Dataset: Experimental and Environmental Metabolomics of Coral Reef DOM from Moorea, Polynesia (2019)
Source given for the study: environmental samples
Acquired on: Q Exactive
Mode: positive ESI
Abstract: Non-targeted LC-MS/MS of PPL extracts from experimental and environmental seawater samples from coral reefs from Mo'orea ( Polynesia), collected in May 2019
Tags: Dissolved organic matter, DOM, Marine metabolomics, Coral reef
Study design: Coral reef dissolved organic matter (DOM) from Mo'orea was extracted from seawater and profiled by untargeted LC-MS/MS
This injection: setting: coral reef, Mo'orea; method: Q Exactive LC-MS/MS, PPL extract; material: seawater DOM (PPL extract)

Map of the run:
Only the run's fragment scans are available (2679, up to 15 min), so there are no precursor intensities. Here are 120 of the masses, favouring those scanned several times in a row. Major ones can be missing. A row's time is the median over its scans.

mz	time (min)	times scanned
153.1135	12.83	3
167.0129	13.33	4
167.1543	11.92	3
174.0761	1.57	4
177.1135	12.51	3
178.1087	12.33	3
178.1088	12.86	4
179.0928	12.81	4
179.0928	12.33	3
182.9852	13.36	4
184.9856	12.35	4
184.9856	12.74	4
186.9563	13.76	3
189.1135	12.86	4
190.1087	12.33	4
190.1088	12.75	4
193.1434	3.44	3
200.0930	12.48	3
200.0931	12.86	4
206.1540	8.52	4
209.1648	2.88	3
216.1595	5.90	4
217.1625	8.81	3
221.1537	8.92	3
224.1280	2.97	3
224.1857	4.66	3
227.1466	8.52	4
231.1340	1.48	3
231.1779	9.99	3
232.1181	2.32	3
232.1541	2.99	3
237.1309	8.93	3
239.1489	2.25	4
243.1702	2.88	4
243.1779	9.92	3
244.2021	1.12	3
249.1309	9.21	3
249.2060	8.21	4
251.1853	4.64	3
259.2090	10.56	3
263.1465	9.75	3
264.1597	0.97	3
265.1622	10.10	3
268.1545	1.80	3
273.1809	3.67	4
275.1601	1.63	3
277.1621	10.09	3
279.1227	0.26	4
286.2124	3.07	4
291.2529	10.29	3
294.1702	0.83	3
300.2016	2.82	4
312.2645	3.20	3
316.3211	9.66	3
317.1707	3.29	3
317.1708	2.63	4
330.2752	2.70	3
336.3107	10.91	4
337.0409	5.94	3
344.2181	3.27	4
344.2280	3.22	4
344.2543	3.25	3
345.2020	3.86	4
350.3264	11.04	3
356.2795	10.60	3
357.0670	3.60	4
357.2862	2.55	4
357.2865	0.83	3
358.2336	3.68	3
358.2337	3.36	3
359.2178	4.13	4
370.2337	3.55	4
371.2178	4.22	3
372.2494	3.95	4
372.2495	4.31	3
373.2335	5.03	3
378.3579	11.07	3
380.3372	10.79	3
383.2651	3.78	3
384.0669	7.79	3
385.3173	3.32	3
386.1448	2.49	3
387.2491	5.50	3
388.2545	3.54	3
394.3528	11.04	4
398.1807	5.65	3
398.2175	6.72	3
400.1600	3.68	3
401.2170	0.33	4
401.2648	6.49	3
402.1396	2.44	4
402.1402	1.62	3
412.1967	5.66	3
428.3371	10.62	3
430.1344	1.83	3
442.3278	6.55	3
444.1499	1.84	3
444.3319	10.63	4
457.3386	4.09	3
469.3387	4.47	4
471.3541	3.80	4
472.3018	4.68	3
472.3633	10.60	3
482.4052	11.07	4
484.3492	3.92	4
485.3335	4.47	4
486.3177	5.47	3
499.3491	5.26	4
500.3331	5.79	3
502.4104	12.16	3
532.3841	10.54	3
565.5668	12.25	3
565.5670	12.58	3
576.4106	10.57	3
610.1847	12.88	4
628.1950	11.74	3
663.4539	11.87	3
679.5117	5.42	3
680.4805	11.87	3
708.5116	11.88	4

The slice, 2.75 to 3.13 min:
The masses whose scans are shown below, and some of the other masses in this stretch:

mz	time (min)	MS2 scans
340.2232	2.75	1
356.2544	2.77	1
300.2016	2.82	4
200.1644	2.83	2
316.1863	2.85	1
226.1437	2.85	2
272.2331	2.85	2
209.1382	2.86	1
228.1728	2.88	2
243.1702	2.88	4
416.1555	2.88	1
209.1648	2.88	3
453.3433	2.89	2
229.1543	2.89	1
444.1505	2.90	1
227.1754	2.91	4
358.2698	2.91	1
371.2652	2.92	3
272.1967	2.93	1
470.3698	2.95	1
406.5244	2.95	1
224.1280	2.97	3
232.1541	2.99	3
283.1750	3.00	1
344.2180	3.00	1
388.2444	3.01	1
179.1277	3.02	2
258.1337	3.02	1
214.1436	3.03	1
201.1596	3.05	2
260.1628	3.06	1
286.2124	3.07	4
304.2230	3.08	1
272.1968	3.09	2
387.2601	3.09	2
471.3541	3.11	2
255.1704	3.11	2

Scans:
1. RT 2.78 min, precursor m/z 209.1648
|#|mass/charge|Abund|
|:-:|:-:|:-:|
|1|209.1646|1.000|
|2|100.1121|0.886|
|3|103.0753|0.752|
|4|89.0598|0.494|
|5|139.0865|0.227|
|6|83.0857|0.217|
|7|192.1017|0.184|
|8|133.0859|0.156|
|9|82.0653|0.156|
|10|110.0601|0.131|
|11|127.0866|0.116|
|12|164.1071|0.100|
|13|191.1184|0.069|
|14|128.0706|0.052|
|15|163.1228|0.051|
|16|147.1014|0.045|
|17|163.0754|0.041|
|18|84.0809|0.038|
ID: Tentative composition C12H21N2O+.
Annotated peaks: 82.0653 C5H8N+ | 83.0857 C6H11+ | 84.0809 C5H10N+ | 100.1121 C6H14N+ | 110.0601 C6H8NO+ (C6H13N lost) | 127.0866 C6H11N2O+ (C6H10 lost) | 139.0865 C7H11N2O+ (C5H10 lost) | 163.1228 C10H15N2+ (C2H6O lost) | 164.1071 C10H14NO+ (C2H7N lost) | 209.1646 precursor

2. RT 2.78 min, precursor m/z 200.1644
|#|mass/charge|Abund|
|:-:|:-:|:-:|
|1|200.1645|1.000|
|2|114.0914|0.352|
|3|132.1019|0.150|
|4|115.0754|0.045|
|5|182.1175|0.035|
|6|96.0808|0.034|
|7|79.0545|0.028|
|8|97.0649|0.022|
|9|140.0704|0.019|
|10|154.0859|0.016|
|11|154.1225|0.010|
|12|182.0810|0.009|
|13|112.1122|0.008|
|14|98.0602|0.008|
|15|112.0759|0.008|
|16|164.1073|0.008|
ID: Likely formula C11H21NO2 ([M+H]+, ion C11H22NO2+). Class: Fatty Acyls.
Annotated peaks: 79.0545 C6H7+ | 96.0808 C6H10N+ | 97.0649 C6H9O+ | 114.0914 C6H12NO+ (C5H10O lost) | 115.0754 C6H11O2+ (C5H11N lost) | 132.1019 C6H14NO2+ (C5H8 lost) | 200.1645 precursor
Chance of each structure for C11H21NO2 [M+H]+: 0.14 6-(cyclopentylamino)hexanoic acid, O=C(O)CCCCCNC1CCCC1 | 0.03 cyclopentyl 6-aminohexanoate, NCCCCCC(=O)OC1CCCC1 | 0.83 other

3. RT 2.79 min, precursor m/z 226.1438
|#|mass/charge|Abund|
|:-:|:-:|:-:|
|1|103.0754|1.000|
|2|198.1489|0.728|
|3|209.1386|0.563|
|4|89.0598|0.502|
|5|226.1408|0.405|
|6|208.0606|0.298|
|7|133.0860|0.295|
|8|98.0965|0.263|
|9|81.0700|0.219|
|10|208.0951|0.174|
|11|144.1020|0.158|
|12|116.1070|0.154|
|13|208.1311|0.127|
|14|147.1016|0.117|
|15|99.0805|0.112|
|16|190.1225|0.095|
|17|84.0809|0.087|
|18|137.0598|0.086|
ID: Ion formula C12H20NO3+; adduct and structure open.
Annotated peaks: 81.0700 C6H9+ | 84.0809 C5H10N+ | 98.0965 C6H12N+ | 99.0805 C6H11O+ | 103.0754 C5H11O2+ | 116.1070 C6H14NO+ | 137.0598 C8H9O2+ (C4H11NO lost) | 144.1020 C7H14NO2+ (C5H6O lost) | 147.1016 C7H15O3+ (C5H5N lost) | 190.1225 C12H16NO+ (2 H2O lost) | 198.1489 C11H20NO2+ (CO lost)

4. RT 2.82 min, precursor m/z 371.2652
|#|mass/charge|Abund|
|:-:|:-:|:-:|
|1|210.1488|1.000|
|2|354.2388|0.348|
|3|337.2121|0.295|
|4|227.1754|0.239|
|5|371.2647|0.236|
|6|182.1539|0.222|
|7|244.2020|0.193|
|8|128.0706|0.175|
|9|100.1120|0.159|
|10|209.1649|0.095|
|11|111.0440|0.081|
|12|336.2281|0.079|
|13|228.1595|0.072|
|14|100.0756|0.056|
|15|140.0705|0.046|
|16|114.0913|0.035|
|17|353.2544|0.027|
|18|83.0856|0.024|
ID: [M+H]+ of C18H34N4O4, probably N'-[6-[(6-amino-6-oxohexanoyl)amino]hexyl]hexanediamide, NC(=O)CCCCC(=O)NCCCCCCNC(=O)CCCCC(N)=O.
Annotated peaks: 100.0756 C5H10NO+ from *CCCCC(N)=O | 100.1120 C6H14N+ | 111.0440 C6H7O2+ | 128.0706 C6H10NO2+ from *C(=O)CCCCC(N)=O | 140.0705 C7H10NO2+ | 182.1539 C11H20NO+ | 209.1649 C12H21N2O+ | 210.1488 C12H20NO2+ | 227.1754 C12H23N2O2+ from *CCCCCCNC(=O)CCCCC(N)=O | 228.1595 C12H22NO3+ | 244.2020 C12H26N3O2+ from *NCCCCCCNC(=O)CCCCC(N)=O | 336.2281 C18H30N3O3+ (H2O + NH3 lost) | 354.2388 C18H32N3O4+ (NH3 lost) | 371.2647 precursor
Chance of each structure for C18H34N4O4 [M+H]+: 0.76 N'-[6-[(6-amino-6-oxohexanoyl)amino]hexyl]hexanediamide, NC(=O)CCCCC(=O)NCCCCCCNC(=O)CCCCC(N)=O | 0.24 other

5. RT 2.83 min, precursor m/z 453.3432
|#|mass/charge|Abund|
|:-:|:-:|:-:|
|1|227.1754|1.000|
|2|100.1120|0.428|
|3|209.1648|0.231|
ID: Ion formula C24H45N4O4+; adduct and structure open.
Annotated peaks: 100.1120 C6H14N+ | 209.1648 C12H21N2O+ | 227.1754 C12H23N2O2+

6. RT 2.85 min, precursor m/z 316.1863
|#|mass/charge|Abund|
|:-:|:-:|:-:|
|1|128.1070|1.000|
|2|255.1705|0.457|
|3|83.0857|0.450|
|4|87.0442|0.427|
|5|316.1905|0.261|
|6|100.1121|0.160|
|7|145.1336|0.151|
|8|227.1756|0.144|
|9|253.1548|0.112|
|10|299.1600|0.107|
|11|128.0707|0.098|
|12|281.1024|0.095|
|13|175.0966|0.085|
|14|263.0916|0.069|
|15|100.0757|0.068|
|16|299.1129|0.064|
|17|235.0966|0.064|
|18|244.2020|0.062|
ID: Ion formula C14H26N3O5+; adduct and structure open. Class: Carboxylic acids and derivatives.
Annotated peaks: 83.0857 C6H11+ | 87.0442 C4H7O2+ | 100.0757 C5H10NO+ | 100.1121 C6H14N+ | 128.0707 C6H10NO2+ | 128.1070 C7H14NO+ | 145.1336 C7H17N2O+ | 175.0966 C8H15O4+ | 227.1756 C12H23N2O2+ (C2H3NO3 lost) | 244.2020 C12H26N3O2+ (C2O3 lost) | 253.1548 C13H21N2O3+ (CH5NO2 lost) | 255.1705 C13H23N2O3+ (CH3NO2 lost) | 299.1600 C14H23N2O5+ (NH3 lost) | 316.1905 precursor

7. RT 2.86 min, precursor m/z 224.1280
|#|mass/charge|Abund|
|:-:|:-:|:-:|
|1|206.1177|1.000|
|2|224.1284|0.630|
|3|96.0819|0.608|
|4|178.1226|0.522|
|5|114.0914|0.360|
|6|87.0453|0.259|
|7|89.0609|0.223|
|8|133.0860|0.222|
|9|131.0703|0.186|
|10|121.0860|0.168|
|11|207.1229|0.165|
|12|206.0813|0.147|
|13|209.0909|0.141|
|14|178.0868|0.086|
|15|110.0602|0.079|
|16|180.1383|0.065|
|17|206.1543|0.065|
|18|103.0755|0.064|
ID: Ion formula C12H18NO3+; adduct and structure open.
Annotated peaks: 103.0755 C5H11O2+ | 110.0602 C6H8NO+ | 114.0914 C6H12NO+ | 121.0860 C5H13O3+ | 131.0703 C6H11O3+ (C6H7N lost) | 178.0868 C10H12NO2+ (C2H6O lost) | 178.1226 C11H16NO+ (CH2O2 lost) | 180.1383 C11H18NO+ (CO2 lost) | 206.1177 C12H16NO2+ (H2O lost) | 224.1284 precursor

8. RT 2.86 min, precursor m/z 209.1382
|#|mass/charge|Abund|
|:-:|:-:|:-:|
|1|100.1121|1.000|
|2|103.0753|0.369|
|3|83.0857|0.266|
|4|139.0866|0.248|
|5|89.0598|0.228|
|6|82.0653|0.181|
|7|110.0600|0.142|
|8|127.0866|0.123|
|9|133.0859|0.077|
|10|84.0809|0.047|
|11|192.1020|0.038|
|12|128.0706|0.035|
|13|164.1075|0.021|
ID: Ion formula C9H21O5+; adduct and structure open. This scan alone may not settle the call.

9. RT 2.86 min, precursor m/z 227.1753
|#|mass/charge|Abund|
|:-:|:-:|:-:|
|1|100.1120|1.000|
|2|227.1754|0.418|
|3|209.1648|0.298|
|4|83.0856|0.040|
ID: Ion formula C12H23N2O2+; adduct and structure open.
Annotated peaks: 83.0856 C6H11+ | 100.1120 C6H14N+ | 209.1648 C12H21N2O+ (H2O lost) | 227.1754 precursor

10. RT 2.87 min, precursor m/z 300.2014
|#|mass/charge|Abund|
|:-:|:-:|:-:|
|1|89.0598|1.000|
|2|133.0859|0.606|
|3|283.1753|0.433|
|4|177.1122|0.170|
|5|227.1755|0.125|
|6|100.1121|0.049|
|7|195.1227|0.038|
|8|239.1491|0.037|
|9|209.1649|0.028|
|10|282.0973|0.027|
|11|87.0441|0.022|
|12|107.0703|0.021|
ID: [M+NH4]+ of C12H26O7: Hexaethylene glycol, OCCOCCOCCOCCOCCOCCO. Class: Organooxygen compounds.
Annotated peaks: 89.0598 C4H9O2+ from *CCOCCO | 133.0859 C6H13O3+ from *CCOCCOCCO | 283.1753 C12H27O7+ (NH3 lost)
Chance of each structure for C12H26O7 [M+NH4]+: 0.95 Hexaethylene glycol, OCCOCCOCCOCCOCCOCCO | 0.05 other

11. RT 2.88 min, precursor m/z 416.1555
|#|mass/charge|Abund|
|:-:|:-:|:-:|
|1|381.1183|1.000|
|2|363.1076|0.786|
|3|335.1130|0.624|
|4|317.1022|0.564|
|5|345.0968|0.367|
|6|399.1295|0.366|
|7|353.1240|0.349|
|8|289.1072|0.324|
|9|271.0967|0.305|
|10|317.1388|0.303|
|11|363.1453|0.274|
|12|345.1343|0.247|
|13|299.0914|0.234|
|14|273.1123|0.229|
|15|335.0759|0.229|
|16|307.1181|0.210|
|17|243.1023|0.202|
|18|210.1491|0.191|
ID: Ion formula C18H26NO10+; adduct and structure open.
Annotated peaks: 210.1491 C12H20NO2+ | 243.1023 C15H15O3+ | 271.0967 C16H15O4+ | 273.1123 C16H17O4+ | 289.1072 C16H17O5+ | 299.0914 C17H15O5+ | 307.1181 C16H19O6+ | 317.1022 C17H17O6+ | 335.0759 C16H15O8+ | 335.1130 C17H19O7+ | 345.0968 C18H17O7+ | 353.1240 C17H21O8+ (CH5NO2 lost) | 363.1076 C18H19O8+ (2 H2O + NH3 lost) | 381.1183 C18H21O9+ (H2O + NH3 lost) | 399.1295 C18H23O10+ (NH3 lost)

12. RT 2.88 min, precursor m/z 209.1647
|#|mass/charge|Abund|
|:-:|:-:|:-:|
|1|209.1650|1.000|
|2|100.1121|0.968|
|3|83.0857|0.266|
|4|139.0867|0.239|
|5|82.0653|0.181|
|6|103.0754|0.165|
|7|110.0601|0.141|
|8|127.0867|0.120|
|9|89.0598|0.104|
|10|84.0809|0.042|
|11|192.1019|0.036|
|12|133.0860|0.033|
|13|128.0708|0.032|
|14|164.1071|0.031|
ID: Ion formula C12H21N2O+; adduct and structure open.
Annotated peaks: 82.0653 C5H8N+ | 83.0857 C6H11+ | 84.0809 C5H10N+ | 100.1121 C6H14N+ | 110.0601 C6H8NO+ (C6H13N lost) | 127.0867 C6H11N2O+ (C6H10 lost) | 139.0867 C7H11N2O+ (C5H10 lost) | 209.1650 precursor

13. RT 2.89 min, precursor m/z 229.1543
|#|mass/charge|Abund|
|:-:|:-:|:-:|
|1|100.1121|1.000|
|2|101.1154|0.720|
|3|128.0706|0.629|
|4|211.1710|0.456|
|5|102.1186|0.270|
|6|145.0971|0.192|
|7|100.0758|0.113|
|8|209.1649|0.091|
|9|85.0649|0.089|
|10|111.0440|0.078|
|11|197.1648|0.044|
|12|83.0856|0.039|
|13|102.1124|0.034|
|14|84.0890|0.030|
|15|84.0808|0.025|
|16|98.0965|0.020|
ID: Tentative composition C11H21N2O3+. This spectrum alone may not be enough to confirm it.
Annotated peaks: 85.0649 C5H9O+ | 100.0758 C5H10NO+ | 100.1121 C6H14N+ | 111.0440 C6H7O2+ | 128.0706 C6H10NO2+ | 145.0971 C6H13N2O2+ (C5H8O lost)

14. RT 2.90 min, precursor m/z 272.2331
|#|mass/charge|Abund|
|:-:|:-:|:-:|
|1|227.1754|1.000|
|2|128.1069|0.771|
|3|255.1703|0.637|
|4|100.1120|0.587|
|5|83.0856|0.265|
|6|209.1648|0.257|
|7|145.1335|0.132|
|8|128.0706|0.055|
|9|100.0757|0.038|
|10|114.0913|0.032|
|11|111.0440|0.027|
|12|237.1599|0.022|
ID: Tentative composition C14H30N3O2+.
Annotated peaks: 83.0856 C6H11+ | 100.1120 C6H14N+ | 128.0706 C6H10NO2+ | 128.1069 C7H14NO+ | 145.1335 C7H17N2O+ | 209.1648 C12H21N2O+ | 227.1754 C12H23N2O2+ (C2H7N lost)

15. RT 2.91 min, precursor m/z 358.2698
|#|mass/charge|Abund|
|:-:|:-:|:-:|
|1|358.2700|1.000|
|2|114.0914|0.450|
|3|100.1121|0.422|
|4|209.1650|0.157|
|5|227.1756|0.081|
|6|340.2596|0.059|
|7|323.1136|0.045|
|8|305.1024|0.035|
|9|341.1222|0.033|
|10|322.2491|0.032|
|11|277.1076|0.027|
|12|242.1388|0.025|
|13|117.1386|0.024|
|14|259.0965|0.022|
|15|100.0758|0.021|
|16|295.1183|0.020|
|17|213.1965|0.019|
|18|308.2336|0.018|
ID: Likely formula C18H35N3O4 ([M+H]+, ion C18H36N3O4+). Class: Fatty Acyls.
Annotated peaks: 100.0758 C5H10NO+ | 100.1121 C6H14N+ | 114.0914 C6H12NO+ | 117.1386 C6H17N2+ | 209.1650 C12H21N2O+ | 213.1965 C12H25N2O+ | 227.1756 C12H23N2O2+ | 242.1388 C12H20NO4+ | 308.2336 C17H30N3O2+ | 322.2491 C18H32N3O2+ (2 H2O lost) | 340.2596 C18H34N3O3+ (H2O lost) | 358.2700 precursor
Chance of each structure for C18H35N3O4 [M+H]+: 0.06 6-[6-(6-aminohexanoylamino)hexanoylamino]hexanoic acid, NCCCCCC(=O)NCCCCCC(=O)NCCCCCC(=O)O | 0.05 NCCCCCCNC(=O)CCCCC(=O)NCCCCCC(=O)O (in silico) | 0.89 other

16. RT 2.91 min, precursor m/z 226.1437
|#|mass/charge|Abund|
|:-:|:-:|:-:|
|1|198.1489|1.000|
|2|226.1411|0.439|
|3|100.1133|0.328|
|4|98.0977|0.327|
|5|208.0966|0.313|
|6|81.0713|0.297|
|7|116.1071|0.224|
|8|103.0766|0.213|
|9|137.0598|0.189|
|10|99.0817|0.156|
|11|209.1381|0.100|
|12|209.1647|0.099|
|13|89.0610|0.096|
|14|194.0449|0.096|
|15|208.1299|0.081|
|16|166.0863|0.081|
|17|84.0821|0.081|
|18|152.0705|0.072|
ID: Ion formula C12H20NO3+; adduct and structure open. This scan alone may not settle the call.

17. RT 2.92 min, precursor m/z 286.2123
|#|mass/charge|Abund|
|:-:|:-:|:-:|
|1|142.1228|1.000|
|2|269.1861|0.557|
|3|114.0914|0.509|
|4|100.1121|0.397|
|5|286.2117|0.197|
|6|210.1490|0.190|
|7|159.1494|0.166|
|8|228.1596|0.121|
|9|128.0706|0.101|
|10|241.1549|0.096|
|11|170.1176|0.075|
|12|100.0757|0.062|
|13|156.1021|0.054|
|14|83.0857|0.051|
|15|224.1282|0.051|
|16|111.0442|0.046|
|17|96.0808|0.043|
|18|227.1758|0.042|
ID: Likely formula C14H27N3O3 ([M+H]+, ion C14H28N3O3+).
Annotated peaks: 83.0857 C6H11+ | 96.0808 C6H10N+ | 100.0757 C5H10NO+ | 100.1121 C6H14N+ | 111.0442 C6H7O2+ | 114.0914 C6H12NO+ | 128.0706 C6H10NO2+ | 142.1228 C8H16NO+ | 156.1021 C8H14NO2+ | 159.1494 C8H19N2O+ | 170.1176 C9H16NO2+ | 210.1490 C12H20NO2+ (C2H8N2O lost) | 227.1758 C12H23N2O2+ (C2H5NO lost) | 228.1596 C12H22NO3+ (C2H6N2 lost) | 241.1549 C12H21N2O3+ (C2H7N lost) | 269.1861 C14H25N2O3+ (NH3 lost) | 286.2117 precursor
Chance of each structure for C14H27N3O3 [M+H]+: 0.19 CC(=O)NCCCCCCNC(=O)CCCCC(N)=O (in silico) | 0.81 other

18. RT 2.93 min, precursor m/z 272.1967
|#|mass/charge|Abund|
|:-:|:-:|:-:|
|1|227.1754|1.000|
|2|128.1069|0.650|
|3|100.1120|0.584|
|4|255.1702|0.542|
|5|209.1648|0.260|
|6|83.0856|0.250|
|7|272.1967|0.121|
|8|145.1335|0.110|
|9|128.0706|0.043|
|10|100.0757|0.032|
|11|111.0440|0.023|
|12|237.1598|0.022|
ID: Ion formula C13H26N3O3+; adduct and structure open. Class: Carboxylic acids and derivatives.
Annotated peaks: 83.0856 C6H11+ | 100.1120 C6H14N+ | 128.0706 C6H10NO2+ | 128.1069 C7H14NO+ | 145.1335 C7H17N2O+ | 209.1648 C12H21N2O+ (CH5NO2 lost) | 227.1754 C12H23N2O2+ (CH3NO lost) | 255.1702 C13H23N2O3+ (NH3 lost) | 272.1967 precursor

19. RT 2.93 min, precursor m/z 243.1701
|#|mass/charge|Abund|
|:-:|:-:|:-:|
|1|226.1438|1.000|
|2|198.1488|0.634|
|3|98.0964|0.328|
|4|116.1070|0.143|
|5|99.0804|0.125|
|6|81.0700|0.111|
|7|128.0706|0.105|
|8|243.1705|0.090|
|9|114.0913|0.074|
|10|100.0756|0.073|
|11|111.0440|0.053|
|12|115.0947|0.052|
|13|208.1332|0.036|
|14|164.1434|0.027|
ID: Ion formula C12H23N2O3+; adduct and structure open.
Annotated peaks: 81.0700 C6H9+ | 98.0964 C6H12N+ | 99.0804 C6H11O+ | 100.0756 C5H10NO+ | 111.0440 C6H7O2+ | 114.0913 C6H12NO+ | 116.1070 C6H14NO+ | 128.0706 C6H10NO2+ | 198.1488 C11H20NO2+ (CH3NO lost) | 226.1438 C12H20NO3+ (NH3 lost) | 243.1705 precursor
Chance of each structure for C12H22N2O3 [M+H]+: 0.11 NC(=O)CCCCC(=O)NCCCCCC=O (in silico) | 0.89 other

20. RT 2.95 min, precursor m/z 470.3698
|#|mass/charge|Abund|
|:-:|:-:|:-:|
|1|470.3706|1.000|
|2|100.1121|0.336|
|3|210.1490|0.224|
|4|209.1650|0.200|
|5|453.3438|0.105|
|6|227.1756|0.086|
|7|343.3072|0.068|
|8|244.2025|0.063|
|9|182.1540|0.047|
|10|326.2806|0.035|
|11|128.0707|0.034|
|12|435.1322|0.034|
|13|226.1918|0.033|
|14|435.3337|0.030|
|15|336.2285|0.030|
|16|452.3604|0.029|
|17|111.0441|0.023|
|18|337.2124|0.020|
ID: Likely formula C24H47N5O4 ([M+H]+, ion C24H48N5O4+).
Annotated peaks: 100.1121 C6H14N+ | 111.0441 C6H7O2+ | 128.0707 C6H10NO2+ | 182.1540 C11H20NO+ | 209.1650 C12H21N2O+ | 210.1490 C12H20NO2+ | 226.1918 C12H24N3O+ | 227.1756 C12H23N2O2+ | 244.2025 C12H26N3O2+ | 326.2806 C18H36N3O2+ | 343.3072 C18H39N4O2+ | 435.3337 C24H43N4O3+ (H2O + NH3 lost) | 452.3604 C24H46N5O3+ (H2O lost) | 453.3438 C24H45N4O4+ (NH3 lost) | 470.3706 precursor

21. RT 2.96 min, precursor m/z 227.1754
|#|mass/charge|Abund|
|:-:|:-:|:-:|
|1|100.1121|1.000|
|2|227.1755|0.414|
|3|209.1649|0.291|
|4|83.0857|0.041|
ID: Ion formula C12H23N2O2+; adduct and structure open.
Annotated peaks: 83.0857 C6H11+ | 100.1121 C6H14N+ | 209.1649 C12H21N2O+ (H2O lost) | 227.1755 precursor

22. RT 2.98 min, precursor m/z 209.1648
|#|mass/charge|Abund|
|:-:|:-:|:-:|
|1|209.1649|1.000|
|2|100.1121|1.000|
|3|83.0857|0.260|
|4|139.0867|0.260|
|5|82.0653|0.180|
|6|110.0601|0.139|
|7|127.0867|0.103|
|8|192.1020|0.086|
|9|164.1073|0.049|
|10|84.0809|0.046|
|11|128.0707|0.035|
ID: Ion formula C12H21N2O+; adduct and structure open.
Annotated peaks: 82.0653 C5H8N+ | 83.0857 C6H11+ | 84.0809 C5H10N+ | 100.1121 C6H14N+ | 110.0601 C6H8NO+ (C6H13N lost) | 127.0867 C6H11N2O+ (C6H10 lost) | 139.0867 C7H11N2O+ (C5H10 lost) | 164.1073 C10H14NO+ (C2H7N lost) | 209.1649 precursor

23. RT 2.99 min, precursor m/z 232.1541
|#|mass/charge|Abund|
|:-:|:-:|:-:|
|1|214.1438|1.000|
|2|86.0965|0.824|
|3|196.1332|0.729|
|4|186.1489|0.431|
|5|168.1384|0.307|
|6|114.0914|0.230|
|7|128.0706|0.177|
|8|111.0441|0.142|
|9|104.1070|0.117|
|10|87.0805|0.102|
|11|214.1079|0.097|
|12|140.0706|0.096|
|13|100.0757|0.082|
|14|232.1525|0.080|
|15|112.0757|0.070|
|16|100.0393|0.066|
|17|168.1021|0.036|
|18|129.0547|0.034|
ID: Ion formula C11H22NO4+; adduct and structure open.
Annotated peaks: 86.0965 C5H12N+ | 87.0805 C5H11O+ | 100.0393 C4H6NO2+ | 100.0757 C5H10NO+ | 104.1070 C5H14NO+ | 111.0441 C6H7O2+ | 112.0757 C6H10NO+ | 114.0914 C6H12NO+ | 128.0706 C6H10NO2+ | 168.1384 C10H18NO+ (CH2O2 + H2O lost) | 186.1489 C10H20NO2+ (CH2O2 lost) | 196.1332 C11H18NO2+ (2 H2O lost) | 214.1438 C11H20NO3+ (H2O lost) | 232.1525 precursor

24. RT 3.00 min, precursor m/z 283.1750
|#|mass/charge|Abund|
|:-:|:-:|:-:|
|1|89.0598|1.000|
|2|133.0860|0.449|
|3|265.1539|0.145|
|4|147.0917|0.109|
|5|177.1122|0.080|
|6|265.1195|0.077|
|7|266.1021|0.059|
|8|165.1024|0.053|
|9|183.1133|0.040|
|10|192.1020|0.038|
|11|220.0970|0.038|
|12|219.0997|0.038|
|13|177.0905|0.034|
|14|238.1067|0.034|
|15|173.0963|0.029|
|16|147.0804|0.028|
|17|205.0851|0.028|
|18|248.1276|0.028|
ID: Fragments with one fitting formula: 165.1024 C9H13N2O+, 147.0917 C9H11N2+, 133.0860 C6H13O3+, 89.0598 C4H9O2+. Ranked ion formulas (unconfirmed): C12H27O7+, score 0.32. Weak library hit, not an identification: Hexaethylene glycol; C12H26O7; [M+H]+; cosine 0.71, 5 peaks.

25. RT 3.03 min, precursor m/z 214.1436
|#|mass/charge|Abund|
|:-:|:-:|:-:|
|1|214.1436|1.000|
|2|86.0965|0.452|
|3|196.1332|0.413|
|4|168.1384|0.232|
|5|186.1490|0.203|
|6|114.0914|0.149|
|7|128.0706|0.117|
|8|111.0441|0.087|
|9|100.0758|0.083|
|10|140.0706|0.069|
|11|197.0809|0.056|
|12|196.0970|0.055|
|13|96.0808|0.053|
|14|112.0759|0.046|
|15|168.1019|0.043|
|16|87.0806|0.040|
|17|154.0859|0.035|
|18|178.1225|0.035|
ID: Ion formula C11H20NO3+; adduct and structure open.
Annotated peaks: 86.0965 C5H12N+ | 87.0806 C5H11O+ | 96.0808 C6H10N+ | 100.0758 C5H10NO+ | 111.0441 C6H7O2+ | 112.0759 C6H10NO+ | 114.0914 C6H12NO+ | 128.0706 C6H10NO2+ (C5H10O lost) | 140.0706 C7H10NO2+ (C4H10O lost) | 154.0859 C8H12NO2+ (C3H8O lost) | 168.1019 C9H14NO2+ (C2H6O lost) | 168.1384 C10H18NO+ (CH2O2 lost) | 178.1225 C11H16NO+ (2 H2O lost) | 186.1490 C10H20NO2+ (CO lost) | 196.1332 C11H18NO2+ (H2O lost) | 214.1436 precursor

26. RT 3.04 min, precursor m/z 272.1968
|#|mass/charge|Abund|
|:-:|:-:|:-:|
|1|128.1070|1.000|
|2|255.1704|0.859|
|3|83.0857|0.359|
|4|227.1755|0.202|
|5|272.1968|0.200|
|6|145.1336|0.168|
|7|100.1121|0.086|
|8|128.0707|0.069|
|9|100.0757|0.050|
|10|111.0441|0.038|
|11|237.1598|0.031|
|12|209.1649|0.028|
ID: Ion formula C13H26N3O3+; adduct and structure open. Class: Carboxylic acids and derivatives.
Annotated peaks: 83.0857 C6H11+ | 100.0757 C5H10NO+ | 100.1121 C6H14N+ | 128.0707 C6H10NO2+ | 128.1070 C7H14NO+ | 145.1336 C7H17N2O+ | 227.1755 C12H23N2O2+ (CH3NO lost) | 255.1704 C13H23N2O3+ (NH3 lost) | 272.1968 precursor

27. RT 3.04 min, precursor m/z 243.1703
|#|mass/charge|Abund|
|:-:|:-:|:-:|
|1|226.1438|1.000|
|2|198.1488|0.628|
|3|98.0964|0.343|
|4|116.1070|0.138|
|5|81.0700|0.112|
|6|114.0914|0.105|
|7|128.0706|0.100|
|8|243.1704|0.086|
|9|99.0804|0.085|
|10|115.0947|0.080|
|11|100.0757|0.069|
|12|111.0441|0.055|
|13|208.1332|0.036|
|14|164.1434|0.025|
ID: Ion formula C12H23N2O3+; adduct and structure open.
Annotated peaks: 81.0700 C6H9+ | 98.0964 C6H12N+ | 99.0804 C6H11O+ | 100.0757 C5H10NO+ | 111.0441 C6H7O2+ | 114.0914 C6H12NO+ | 116.1070 C6H14NO+ | 128.0706 C6H10NO2+ | 198.1488 C11H20NO2+ (CH3NO lost) | 226.1438 C12H20NO3+ (NH3 lost) | 243.1704 precursor

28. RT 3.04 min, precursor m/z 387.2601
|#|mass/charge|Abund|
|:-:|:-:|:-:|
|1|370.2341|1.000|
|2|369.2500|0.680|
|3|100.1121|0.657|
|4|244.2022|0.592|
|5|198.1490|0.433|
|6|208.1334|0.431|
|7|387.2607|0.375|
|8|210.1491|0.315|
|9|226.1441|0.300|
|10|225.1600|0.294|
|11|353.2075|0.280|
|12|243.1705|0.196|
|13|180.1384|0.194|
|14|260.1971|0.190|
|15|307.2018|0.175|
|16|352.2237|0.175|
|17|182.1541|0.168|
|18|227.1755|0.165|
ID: Likely formula C18H34N4O5 ([M+H]+, ion C18H35N4O5+). Class: Fatty Acyls.
Annotated peaks: 100.1121 C6H14N+ | 180.1384 C11H18NO+ | 182.1541 C11H20NO+ | 198.1490 C11H20NO2+ | 208.1334 C12H18NO2+ | 210.1491 C12H20NO2+ | 225.1600 C12H21N2O2+ | 226.1441 C12H20NO3+ | 227.1755 C12H23N2O2+ | 243.1705 C12H23N2O3+ | 244.2022 C12H26N3O2+ | 260.1971 C12H26N3O3+ | 307.2018 C17H27N2O3+ | 352.2237 C18H30N3O4+ (H2O + NH3 lost) | 369.2500 C18H33N4O4+ (H2O lost) | 370.2341 C18H32N3O5+ (NH3 lost) | 387.2607 precursor

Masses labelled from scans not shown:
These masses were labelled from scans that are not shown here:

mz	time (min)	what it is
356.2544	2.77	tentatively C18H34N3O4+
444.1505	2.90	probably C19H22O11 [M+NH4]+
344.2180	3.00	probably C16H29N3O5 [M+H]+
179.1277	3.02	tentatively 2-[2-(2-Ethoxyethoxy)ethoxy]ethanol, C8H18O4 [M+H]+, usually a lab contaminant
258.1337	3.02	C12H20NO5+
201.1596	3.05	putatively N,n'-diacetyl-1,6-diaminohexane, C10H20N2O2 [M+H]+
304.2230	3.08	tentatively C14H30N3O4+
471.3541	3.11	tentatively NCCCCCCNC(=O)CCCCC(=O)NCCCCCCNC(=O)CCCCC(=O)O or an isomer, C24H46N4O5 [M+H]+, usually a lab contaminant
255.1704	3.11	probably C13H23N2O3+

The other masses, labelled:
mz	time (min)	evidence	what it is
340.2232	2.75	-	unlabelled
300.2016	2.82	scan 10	Hexaethylene glycol, C12H26O7 [M+NH4]+, usually a lab contaminant
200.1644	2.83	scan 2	probably C11H21NO2 [M+H]+
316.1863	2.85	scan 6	C14H26N3O5+
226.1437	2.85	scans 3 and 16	C12H20NO3+
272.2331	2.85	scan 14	tentatively C14H30N3O2+
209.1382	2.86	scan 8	probably C9H21O5+
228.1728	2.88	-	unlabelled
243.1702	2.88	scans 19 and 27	C12H23N2O3+
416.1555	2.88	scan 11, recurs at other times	C18H26NO10+ (perhaps background, or a peak's tail)
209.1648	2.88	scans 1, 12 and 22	tentatively C12H21N2O+
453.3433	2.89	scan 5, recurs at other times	C24H45N4O4+ (perhaps background, or a peak's tail)
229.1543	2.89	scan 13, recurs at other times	tentatively C11H21N2O3+ (perhaps background, or a peak's tail)
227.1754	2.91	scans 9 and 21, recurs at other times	C12H23N2O2+ (perhaps background, or a peak's tail)
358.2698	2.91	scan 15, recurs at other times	probably C18H35N3O4 [M+H]+ (perhaps background, or a peak's tail)
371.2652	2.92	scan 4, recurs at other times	likely N'-[6-[(6-amino-6-oxohexanoyl)amino]hexyl]hexanediamide, C18H34N4O4 [M+H]+, usually a lab contaminant (perhaps background, or a peak's tail)
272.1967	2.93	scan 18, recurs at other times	C13H26N3O3+ (perhaps background, or a peak's tail)
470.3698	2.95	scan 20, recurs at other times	probably C24H47N5O4 [M+H]+ (perhaps background, or a peak's tail)
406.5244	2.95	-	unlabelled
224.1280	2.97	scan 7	C12H18NO3+
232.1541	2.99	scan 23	C11H22NO4+
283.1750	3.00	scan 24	unlabelled
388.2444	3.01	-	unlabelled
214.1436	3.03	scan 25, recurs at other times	C11H20NO3+ (perhaps background, or a peak's tail)
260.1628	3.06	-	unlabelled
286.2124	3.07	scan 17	probably C14H27N3O3 [M+H]+
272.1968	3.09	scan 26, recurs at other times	C13H26N3O3+ (perhaps background, or a peak's tail)
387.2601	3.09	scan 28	probably C18H34N4O5 [M+H]+